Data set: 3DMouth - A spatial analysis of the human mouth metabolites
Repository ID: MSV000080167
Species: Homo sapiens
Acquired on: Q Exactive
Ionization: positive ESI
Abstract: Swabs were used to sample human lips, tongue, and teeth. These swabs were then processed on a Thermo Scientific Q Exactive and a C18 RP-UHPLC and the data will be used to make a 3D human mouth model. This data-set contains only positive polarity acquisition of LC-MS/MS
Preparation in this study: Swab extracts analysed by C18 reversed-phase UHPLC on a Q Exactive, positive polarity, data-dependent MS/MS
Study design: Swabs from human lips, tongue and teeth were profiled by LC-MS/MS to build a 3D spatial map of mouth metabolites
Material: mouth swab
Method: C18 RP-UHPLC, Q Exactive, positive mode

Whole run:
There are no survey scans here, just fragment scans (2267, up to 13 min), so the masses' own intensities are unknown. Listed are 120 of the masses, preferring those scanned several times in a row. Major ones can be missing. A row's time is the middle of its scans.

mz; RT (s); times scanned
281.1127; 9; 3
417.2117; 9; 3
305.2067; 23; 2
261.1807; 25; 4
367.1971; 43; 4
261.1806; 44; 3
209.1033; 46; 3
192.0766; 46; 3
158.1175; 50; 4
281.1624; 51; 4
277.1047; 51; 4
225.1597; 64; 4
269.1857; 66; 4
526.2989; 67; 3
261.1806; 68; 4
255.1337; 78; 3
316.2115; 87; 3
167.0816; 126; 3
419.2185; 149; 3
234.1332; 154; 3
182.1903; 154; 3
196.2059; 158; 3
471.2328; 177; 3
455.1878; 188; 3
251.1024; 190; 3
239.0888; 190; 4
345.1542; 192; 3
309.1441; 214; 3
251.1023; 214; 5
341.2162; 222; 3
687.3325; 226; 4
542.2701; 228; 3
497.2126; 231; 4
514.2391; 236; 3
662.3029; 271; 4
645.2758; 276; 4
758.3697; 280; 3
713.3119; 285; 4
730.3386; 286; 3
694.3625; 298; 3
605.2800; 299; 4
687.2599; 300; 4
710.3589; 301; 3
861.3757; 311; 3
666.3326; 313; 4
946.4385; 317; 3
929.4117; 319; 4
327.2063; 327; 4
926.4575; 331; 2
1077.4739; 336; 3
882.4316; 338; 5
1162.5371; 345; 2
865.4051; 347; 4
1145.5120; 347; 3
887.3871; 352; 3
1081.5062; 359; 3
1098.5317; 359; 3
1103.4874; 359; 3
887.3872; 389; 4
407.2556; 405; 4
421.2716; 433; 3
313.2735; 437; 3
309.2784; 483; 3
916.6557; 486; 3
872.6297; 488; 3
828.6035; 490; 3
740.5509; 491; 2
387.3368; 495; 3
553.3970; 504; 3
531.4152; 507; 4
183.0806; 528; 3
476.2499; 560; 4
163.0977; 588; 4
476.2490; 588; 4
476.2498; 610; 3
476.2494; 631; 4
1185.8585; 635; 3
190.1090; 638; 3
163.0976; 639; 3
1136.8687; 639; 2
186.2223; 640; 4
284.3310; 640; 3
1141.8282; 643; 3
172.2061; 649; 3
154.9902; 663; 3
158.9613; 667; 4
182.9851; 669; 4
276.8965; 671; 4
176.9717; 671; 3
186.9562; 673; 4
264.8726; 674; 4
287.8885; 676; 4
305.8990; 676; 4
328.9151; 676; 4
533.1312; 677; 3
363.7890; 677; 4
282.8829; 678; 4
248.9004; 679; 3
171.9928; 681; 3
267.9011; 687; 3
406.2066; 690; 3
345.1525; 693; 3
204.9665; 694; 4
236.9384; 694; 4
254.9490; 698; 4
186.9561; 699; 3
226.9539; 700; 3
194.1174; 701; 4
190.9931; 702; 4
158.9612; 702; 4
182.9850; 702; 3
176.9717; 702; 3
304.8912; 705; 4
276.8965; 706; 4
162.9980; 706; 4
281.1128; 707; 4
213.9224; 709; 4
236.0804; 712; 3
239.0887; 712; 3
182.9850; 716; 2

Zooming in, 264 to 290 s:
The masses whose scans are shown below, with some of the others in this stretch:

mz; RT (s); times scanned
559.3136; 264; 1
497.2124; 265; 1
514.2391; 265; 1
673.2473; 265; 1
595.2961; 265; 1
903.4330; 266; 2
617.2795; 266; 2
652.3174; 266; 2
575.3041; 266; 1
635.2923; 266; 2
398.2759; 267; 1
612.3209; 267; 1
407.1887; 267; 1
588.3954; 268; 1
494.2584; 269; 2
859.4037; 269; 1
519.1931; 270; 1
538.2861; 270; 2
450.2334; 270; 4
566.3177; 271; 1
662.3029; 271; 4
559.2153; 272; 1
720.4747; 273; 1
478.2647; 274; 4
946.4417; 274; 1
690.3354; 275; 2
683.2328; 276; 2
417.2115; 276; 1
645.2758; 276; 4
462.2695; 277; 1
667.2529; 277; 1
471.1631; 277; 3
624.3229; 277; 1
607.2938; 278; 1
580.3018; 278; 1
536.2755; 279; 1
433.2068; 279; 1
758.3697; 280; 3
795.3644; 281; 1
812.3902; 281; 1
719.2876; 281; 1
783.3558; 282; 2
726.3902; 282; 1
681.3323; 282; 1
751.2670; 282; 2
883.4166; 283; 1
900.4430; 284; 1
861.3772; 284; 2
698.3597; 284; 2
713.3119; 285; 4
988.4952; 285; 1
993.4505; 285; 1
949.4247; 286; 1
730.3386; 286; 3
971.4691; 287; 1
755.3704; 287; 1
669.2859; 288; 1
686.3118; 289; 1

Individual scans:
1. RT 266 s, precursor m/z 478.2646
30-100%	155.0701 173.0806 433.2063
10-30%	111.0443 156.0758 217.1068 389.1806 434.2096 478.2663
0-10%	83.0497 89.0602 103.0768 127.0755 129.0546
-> Likely formula C22H36O10 ([M+NH4]+, ion C22H40NO10+). This scan alone may not settle the call. Confidence 0.82.
Annotated peaks:
- 83.0497: C5H7O+
- 89.0602: C4H9O2+
- 111.0443: C6H7O2+
- 127.0755: C7H11O2+
- 129.0546: C6H9O3+
- 217.1068: C10H17O5+
- 389.1806: C18H29O9+ loss of C4H11NO
- 433.2063: C20H33O10+ loss of C2H7N
- 478.2663: C22H40NO10+ precursor

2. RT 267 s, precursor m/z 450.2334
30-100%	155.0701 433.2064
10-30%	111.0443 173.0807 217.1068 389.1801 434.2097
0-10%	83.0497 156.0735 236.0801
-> [M+NH4]+ of C20H32O10, probably 1,4,7,14,17,20-hexaoxacyclohexacosane-8,13,21,26-tetrone, O=C1CCCCC(=O)OCCOCCOC(=O)CCCCC(=O)OCCOCCO1. Confidence 0.74. Likely class: Carboxylic acids and derivatives.
Annotated peaks:
- 83.0497: C5H7O+
- 111.0443: C6H7O2+
- 217.1068: C10H17O5+
- 389.1801: C18H29O9+ loss of C2H7NO
- 433.2064: C20H33O10+ loss of NH3
Candidates for C20H32O10 [M+NH4]+, with the chance of each:
- 1,4,7,14,17,20-hexaoxacyclohexacosane-8,13,21,26-tetrone, O=C1CCCCC(=O)OCCOCCOC(=O)CCCCC(=O)OCCOCCO1: 74%
- none of these: 26%

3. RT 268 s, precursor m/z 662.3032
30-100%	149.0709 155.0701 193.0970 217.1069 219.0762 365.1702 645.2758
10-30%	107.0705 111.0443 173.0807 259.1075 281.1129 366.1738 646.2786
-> Ion formula probably C31H44N5O11+. Confidence 0.63.
Annotated peaks:
- 107.0705: C4H11O3+
- 111.0443: C6H7O2+
- 149.0709: C8H9N2O+
- 193.0970: C10H13N2O2+
- 217.1069: C10H17O5+
- 219.0762: C11H11N2O3+
- 259.1075: C14H15N2O3+
- 281.1129: C13H17N2O5+
- 645.2758: C31H41N4O11+ loss of NH3

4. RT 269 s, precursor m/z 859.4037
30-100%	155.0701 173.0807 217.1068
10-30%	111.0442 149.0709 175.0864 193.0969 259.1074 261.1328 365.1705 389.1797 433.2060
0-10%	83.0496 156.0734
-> By mass alone: 111.0442 C6H7O2+, 83.0496 C5H7O+.

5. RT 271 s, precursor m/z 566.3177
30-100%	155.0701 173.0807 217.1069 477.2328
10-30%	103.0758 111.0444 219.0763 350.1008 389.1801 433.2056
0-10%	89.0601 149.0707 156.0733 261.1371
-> By mass alone: 111.0444 C6H7O2+, 103.0758 C5H11O2+, 89.0601 C4H9O2+.

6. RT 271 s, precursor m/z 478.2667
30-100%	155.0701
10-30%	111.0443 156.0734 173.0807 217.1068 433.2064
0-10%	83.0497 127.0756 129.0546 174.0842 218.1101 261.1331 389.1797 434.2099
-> Likely formula C22H36O10 ([M+NH4]+, ion C22H40NO10+). This scan alone may not settle the call. Confidence 0.79.
Annotated peaks:
- 83.0497: C5H7O+
- 111.0443: C6H7O2+
- 127.0756: C7H11O2+
- 129.0546: C6H9O3+
- 217.1068: C10H17O5+
- 261.1331: C12H21O6+
- 433.2064: C20H33O10+ loss of C2H7N

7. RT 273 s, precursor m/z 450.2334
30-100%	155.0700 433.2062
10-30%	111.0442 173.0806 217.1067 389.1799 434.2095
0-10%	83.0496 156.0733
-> [M+NH4]+ of C20H32O10, probably 1,4,7,14,17,20-hexaoxacyclohexacosane-8,13,21,26-tetrone, O=C1CCCCC(=O)OCCOCCOC(=O)CCCCC(=O)OCCOCCO1. Confidence 0.74. Likely class: Carboxylic acids and derivatives.
Annotated peaks:
- 83.0496: C5H7O+
- 111.0442: C6H7O2+
- 217.1067: C10H17O5+
- 389.1799: C18H29O9+ loss of C2H7NO
- 433.2062: C20H33O10+ loss of NH3
Candidates for C20H32O10 [M+NH4]+, with the chance of each:
- 1,4,7,14,17,20-hexaoxacyclohexacosane-8,13,21,26-tetrone, O=C1CCCCC(=O)OCCOCCOC(=O)CCCCC(=O)OCCOCCO1: 74%
- none of these: 26%

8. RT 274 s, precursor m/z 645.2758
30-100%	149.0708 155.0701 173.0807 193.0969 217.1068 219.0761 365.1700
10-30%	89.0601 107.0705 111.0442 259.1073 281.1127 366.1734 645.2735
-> By mass alone: 111.0442 C6H7O2+, 107.0705 C4H11O3+, 89.0601 C4H9O2+.

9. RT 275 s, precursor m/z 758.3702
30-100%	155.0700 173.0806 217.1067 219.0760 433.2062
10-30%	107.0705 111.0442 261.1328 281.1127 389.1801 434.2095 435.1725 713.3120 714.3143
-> Losses from the precursor: C2H7N to 713.3120. By mass alone: 111.0442 C6H7O2+, 107.0705 C4H11O3+.

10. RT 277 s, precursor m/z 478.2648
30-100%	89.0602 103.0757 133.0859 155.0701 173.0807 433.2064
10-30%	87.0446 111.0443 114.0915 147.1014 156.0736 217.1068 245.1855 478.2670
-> Composition C22H40NO10+; not identified further. This scan alone may not settle the call. Confidence 0.95.
Annotated peaks:
- 87.0446: C4H7O2+
- 89.0602: C4H9O2+
- 103.0757: C5H11O2+
- 111.0443: C6H7O2+
- 133.0859: C6H13O3+
- 147.1014: C7H15O3+
- 217.1068: C10H17O5+
- 433.2064: C20H33O10+ loss of C2H7N
- 478.2670: C22H40NO10+ precursor

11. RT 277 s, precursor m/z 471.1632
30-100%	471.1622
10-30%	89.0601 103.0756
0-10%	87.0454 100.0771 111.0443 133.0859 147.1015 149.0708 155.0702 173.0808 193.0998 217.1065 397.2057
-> Ion formula probably C20H32KO10+. Confidence 0.57.
Annotated peaks:
- 89.0601: C4H9O2+
- 103.0756: C5H11O2+
- 111.0443: C6H7O2+
- 133.0859: C6H13O3+
- 147.1015: C7H15O3+
- 193.0998: C10H18KO+
- 471.1622: C20H32KO10+ precursor
Candidates for C20H32O10 [M+K]+, with the chance of each:
- 1,4,7,14,17,20-hexaoxacyclohexacosane-8,13,21,26-tetrone, O=C1CCCCC(=O)OCCOCCOC(=O)CCCCC(=O)OCCOCCO1: 49%
- none of these: 51%

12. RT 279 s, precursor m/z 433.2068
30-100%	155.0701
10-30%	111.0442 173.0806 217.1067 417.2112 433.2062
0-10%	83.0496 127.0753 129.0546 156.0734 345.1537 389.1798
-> [M+H]+ of C20H32O10; best candidate, uncertain: 1,4,7,14,17,20-hexaoxacyclohexacosane-8,13,21,26-tetrone, O=C1CCCCC(=O)OCCOCCOC(=O)CCCCC(=O)OCCOCCO1. Confidence 0.67. Likely class: Carboxylic acids and derivatives.
Annotated peaks:
- 83.0496: C5H7O+
- 111.0442: C6H7O2+
- 127.0753: C7H11O2+
- 129.0546: C6H9O3+
- 217.1067: C10H17O5+
- 345.1537: C16H25O8+ loss of C4H8O2
- 389.1798: C18H29O9+ loss of C2H4O
- 433.2062: C20H33O10+ precursor
Candidates for C20H32O10 [M+H]+, with the chance of each:
- 1,4,7,14,17,20-hexaoxacyclohexacosane-8,13,21,26-tetrone, O=C1CCCCC(=O)OCCOCCOC(=O)CCCCC(=O)OCCOCCO1: 67%
- none of these: 33%

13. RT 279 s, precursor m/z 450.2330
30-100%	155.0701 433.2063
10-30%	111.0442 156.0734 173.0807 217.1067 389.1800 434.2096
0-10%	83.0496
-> [M+NH4]+ of C20H32O10, probably 1,4,7,14,17,20-hexaoxacyclohexacosane-8,13,21,26-tetrone, O=C1CCCCC(=O)OCCOCCOC(=O)CCCCC(=O)OCCOCCO1. Confidence 0.74. Likely class: Carboxylic acids and derivatives.
Annotated peaks:
- 83.0496: C5H7O+
- 111.0442: C6H7O2+
- 217.1067: C10H17O5+
- 389.1800: C18H29O9+ loss of C2H7NO
- 433.2063: C20H33O10+ loss of NH3
Candidates for C20H32O10 [M+NH4]+, with the chance of each:
- 1,4,7,14,17,20-hexaoxacyclohexacosane-8,13,21,26-tetrone, O=C1CCCCC(=O)OCCOCCOC(=O)CCCCC(=O)OCCOCCO1: 74%
- none of these: 26%

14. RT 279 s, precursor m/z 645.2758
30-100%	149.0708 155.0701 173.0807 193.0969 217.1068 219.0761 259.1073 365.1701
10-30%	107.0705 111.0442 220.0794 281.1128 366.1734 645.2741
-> By mass alone: 111.0442 C6H7O2+, 107.0705 C4H11O3+.

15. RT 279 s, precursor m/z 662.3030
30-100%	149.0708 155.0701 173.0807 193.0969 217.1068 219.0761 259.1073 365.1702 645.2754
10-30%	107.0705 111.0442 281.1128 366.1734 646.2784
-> Ion formula probably C31H44N5O11+. Confidence 0.63.
Annotated peaks:
- 107.0705: C4H11O3+
- 111.0442: C6H7O2+
- 149.0708: C8H9N2O+
- 193.0969: C10H13N2O2+
- 217.1068: C10H17O5+
- 219.0761: C11H11N2O3+
- 645.2754: C31H41N4O11+ loss of NH3

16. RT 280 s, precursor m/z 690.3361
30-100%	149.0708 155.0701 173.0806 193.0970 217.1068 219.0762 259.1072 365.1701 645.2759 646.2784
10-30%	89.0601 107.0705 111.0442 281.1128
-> By mass alone: 111.0442 C6H7O2+, 107.0705 C4H11O3+, 89.0601 C4H9O2+. Commonly read as 89.0601 (polyethylene glycol unit), though other structures fit.

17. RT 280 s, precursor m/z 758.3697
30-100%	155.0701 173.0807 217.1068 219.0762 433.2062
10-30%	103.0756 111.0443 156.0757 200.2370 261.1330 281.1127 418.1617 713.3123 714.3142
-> Losses from the precursor: C2H7N to 713.3123. By mass alone: 111.0443 C6H7O2+, 103.0756 C5H11O2+. Candidate ion formulas, none certain: C35H56N3O15+, score 0.13.

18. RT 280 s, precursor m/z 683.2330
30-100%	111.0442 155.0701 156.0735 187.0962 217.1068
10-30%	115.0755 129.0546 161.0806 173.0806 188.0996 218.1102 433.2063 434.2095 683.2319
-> By mass alone: 115.0755 C6H11O2+, 111.0442 C6H7O2+.

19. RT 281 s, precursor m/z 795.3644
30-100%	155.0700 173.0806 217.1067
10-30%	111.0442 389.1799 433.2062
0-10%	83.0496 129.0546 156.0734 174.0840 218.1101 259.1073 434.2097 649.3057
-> By mass alone: 111.0442 C6H7O2+, 83.0496 C5H7O+.

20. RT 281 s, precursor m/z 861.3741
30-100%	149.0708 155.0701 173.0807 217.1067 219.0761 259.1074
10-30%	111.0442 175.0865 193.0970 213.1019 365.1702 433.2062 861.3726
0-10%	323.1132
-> By mass alone: 111.0442 C6H7O2+.

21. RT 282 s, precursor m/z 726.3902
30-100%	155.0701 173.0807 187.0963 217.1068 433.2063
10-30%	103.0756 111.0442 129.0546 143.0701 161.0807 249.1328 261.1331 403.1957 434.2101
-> Candidate ion formulas, none certain: C33H60NO16+, score 0.83. If right, neutral C33H56O16, [M+NH4]+. If C33H60NO16+: peaks explained: 433.2063 C20H33O10+, 403.1957 C19H31O9+, 261.1331 C12H21O6+, 249.1328 C11H21O6+, 217.1068 C10H17O5+, 187.0963 C9H15O4+, 161.0807 C7H13O4+, 143.0701 C7H11O3+, 129.0546 C6H9O3+, 111.0442 C6H7O2+, 103.0756 C5H11O2+.

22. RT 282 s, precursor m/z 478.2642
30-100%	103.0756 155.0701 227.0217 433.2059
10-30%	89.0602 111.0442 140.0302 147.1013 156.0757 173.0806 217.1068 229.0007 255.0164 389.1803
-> Likely formula C22H36O10 ([M+NH4]+, ion C22H40NO10+). This scan alone may not settle the call. Confidence 0.83.
Annotated peaks:
- 89.0602: C4H9O2+
- 103.0756: C5H11O2+
- 111.0442: C6H7O2+
- 147.1013: C7H15O3+
- 217.1068: C10H17O5+
- 389.1803: C18H29O9+ loss of C4H11NO
- 433.2059: C20H33O10+ loss of C2H7N

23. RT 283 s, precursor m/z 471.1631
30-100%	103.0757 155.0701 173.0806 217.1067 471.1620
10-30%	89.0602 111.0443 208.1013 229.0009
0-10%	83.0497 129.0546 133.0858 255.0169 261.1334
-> Ion formula probably C20H32KO10+. Confidence 0.56.
Annotated peaks:
- 83.0497: C5H7O+
- 89.0602: C4H9O2+
- 103.0757: C5H11O2+
- 111.0443: C6H7O2+
- 129.0546: C6H9O3+
- 133.0858: C6H13O3+
- 217.1067: C10H17O5+
- 261.1334: C12H21O6+
- 471.1620: C20H32KO10+ precursor
Candidates for C20H32O10 [M+K]+, with the chance of each:
- 1,4,7,14,17,20-hexaoxacyclohexacosane-8,13,21,26-tetrone, O=C1CCCCC(=O)OCCOCCOC(=O)CCCCC(=O)OCCOCCO1: 44%
- none of these: 56%

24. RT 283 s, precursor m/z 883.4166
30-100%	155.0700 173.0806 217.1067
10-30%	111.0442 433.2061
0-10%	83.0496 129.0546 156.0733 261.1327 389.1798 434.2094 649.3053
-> Ion formula probably C40H67O21+. Confidence 0.54.
Annotated peaks:
- 83.0496: C5H7O+
- 111.0442: C6H7O2+
- 129.0546: C6H9O3+
- 217.1067: C10H17O5+
- 261.1327: C12H21O6+
- 389.1798: C18H29O9+
- 433.2061: C20H33O10+
- 649.3053: C30H49O15+

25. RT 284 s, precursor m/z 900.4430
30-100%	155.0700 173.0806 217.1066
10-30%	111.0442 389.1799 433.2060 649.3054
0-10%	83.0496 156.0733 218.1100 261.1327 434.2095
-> Likely formula C40H66O21 ([M+NH4]+, ion C40H70NO21+). Confidence 0.85.
Annotated peaks:
- 83.0496: C5H7O+
- 111.0442: C6H7O2+
- 217.1066: C10H17O5+
- 389.1799: C18H29O9+
- 433.2060: C20H33O10+
- 649.3054: C30H49O15+

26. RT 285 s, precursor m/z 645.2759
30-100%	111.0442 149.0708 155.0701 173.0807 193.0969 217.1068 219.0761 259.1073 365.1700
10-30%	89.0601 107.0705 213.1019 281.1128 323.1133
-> By mass alone: 111.0442 C6H7O2+, 107.0705 C4H11O3+, 89.0601 C4H9O2+.

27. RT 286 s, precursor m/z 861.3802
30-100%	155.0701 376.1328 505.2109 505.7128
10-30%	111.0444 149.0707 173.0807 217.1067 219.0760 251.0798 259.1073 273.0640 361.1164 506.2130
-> By mass alone: 111.0444 C6H7O2+.

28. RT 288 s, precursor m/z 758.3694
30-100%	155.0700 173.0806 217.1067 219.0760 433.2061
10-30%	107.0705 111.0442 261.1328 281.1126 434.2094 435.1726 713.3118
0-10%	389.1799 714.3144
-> Losses from the precursor: C2H7N to 713.3118. By mass alone: 111.0442 C6H7O2+, 107.0705 C4H11O3+.

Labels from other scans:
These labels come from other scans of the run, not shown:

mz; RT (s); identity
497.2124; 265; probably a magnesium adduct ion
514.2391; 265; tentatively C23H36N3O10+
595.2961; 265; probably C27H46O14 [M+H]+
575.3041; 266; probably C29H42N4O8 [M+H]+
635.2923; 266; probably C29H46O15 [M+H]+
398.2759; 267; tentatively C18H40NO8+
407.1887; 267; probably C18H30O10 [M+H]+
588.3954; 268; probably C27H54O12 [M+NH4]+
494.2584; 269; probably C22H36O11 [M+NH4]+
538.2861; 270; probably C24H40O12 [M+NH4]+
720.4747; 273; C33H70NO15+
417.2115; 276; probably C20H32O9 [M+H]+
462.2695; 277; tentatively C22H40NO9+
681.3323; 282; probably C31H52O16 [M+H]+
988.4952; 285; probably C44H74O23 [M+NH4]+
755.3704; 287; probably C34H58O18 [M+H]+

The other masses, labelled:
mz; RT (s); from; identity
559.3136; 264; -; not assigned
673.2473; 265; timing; probably [M+K]+ of the molecule that gives 635.2923 (C29H46O15)
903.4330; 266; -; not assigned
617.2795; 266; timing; probably [M+Na]+ of the molecule that gives 595.2961 (C27H46O14)
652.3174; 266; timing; probably [M+NH4]+ of the molecule that gives 635.2923 (C29H46O15)
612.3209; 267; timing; probably [M+NH4]+ of the molecule that gives 595.2961 (C27H46O14)
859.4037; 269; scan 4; not assigned
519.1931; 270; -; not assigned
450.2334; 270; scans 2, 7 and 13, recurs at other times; likely 1,4,7,14,17,20-hexaoxacyclohexacosane-8,13,21,26-tetrone, C20H32O10 [M+NH4]+, usually a lab contaminant (perhaps background, or a peak's tail)
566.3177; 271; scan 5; not assigned
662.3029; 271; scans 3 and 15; tentatively C31H44N5O11+
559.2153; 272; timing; probably [M+K]+ of the molecule that gives 538.2861 (C24H40O12)
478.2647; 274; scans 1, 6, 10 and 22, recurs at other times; probably C22H36O10 [M+NH4]+ (perhaps background, or a peak's tail)
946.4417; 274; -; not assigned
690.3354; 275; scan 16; not assigned
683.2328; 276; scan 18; not assigned
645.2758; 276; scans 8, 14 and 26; not assigned
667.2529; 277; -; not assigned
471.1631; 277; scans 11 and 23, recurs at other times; tentatively C20H32KO10+ (perhaps background, or a peak's tail)
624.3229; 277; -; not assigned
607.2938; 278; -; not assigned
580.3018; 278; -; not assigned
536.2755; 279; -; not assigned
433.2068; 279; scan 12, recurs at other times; tentatively 1,4,7,14,17,20-hexaoxacyclohexacosane-8,13,21,26-tetrone, C20H32O10 [M+H]+, usually a lab contaminant (perhaps background, or a peak's tail)
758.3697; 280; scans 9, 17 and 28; not assigned
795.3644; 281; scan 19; not assigned
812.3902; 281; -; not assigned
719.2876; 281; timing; probably [M+K]+ of the molecule that gives 681.3323 (C31H52O16)
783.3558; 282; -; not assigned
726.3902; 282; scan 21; not assigned
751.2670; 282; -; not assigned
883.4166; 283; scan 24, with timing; probably [M+H]+ of the molecule that gives 900.4430 (C40H66O21)
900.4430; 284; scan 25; probably C40H66O21 [M+NH4]+
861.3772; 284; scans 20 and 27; not assigned
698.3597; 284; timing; probably [M+NH4]+ of the molecule that gives 681.3323 (C31H52O16)
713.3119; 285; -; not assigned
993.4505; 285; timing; probably [M+Na]+ of the molecule that gives 988.4952 (C44H74O23)
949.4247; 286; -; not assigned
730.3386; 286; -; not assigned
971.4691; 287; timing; probably [M+H]+ of the molecule that gives 988.4952 (C44H74O23)
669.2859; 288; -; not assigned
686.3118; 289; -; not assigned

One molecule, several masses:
- At 265 s, 3 masses probably come from one molecule, C27H46O14: 595.2961 [M+H]+, 617.2795 [M+Na]+ and 612.3209 [M+NH4]+.
- At 266 s, 3 masses probably come from one molecule, C29H46O15: 635.2923 [M+H]+, 652.3174 [M+NH4]+ and 673.2473 [M+K]+.
- At 270 s, 2 masses probably come from one molecule, C24H40O12: 538.2861 [M+NH4]+ and 559.2153 [M+K]+.
- At 282 s, 3 masses probably come from one molecule, C31H52O16: 681.3323 [M+H]+, 698.3597 [M+NH4]+ and 719.2876 [M+K]+.
- At 284 s, 2 masses probably come from one molecule, C40H66O21: 900.4430 [M+NH4]+ and 883.4166 [M+H]+.
- At 285 s, 3 masses probably come from one molecule, C44H74O23: 988.4952 [M+NH4]+, 971.4691 [M+H]+ and 993.4505 [M+Na]+.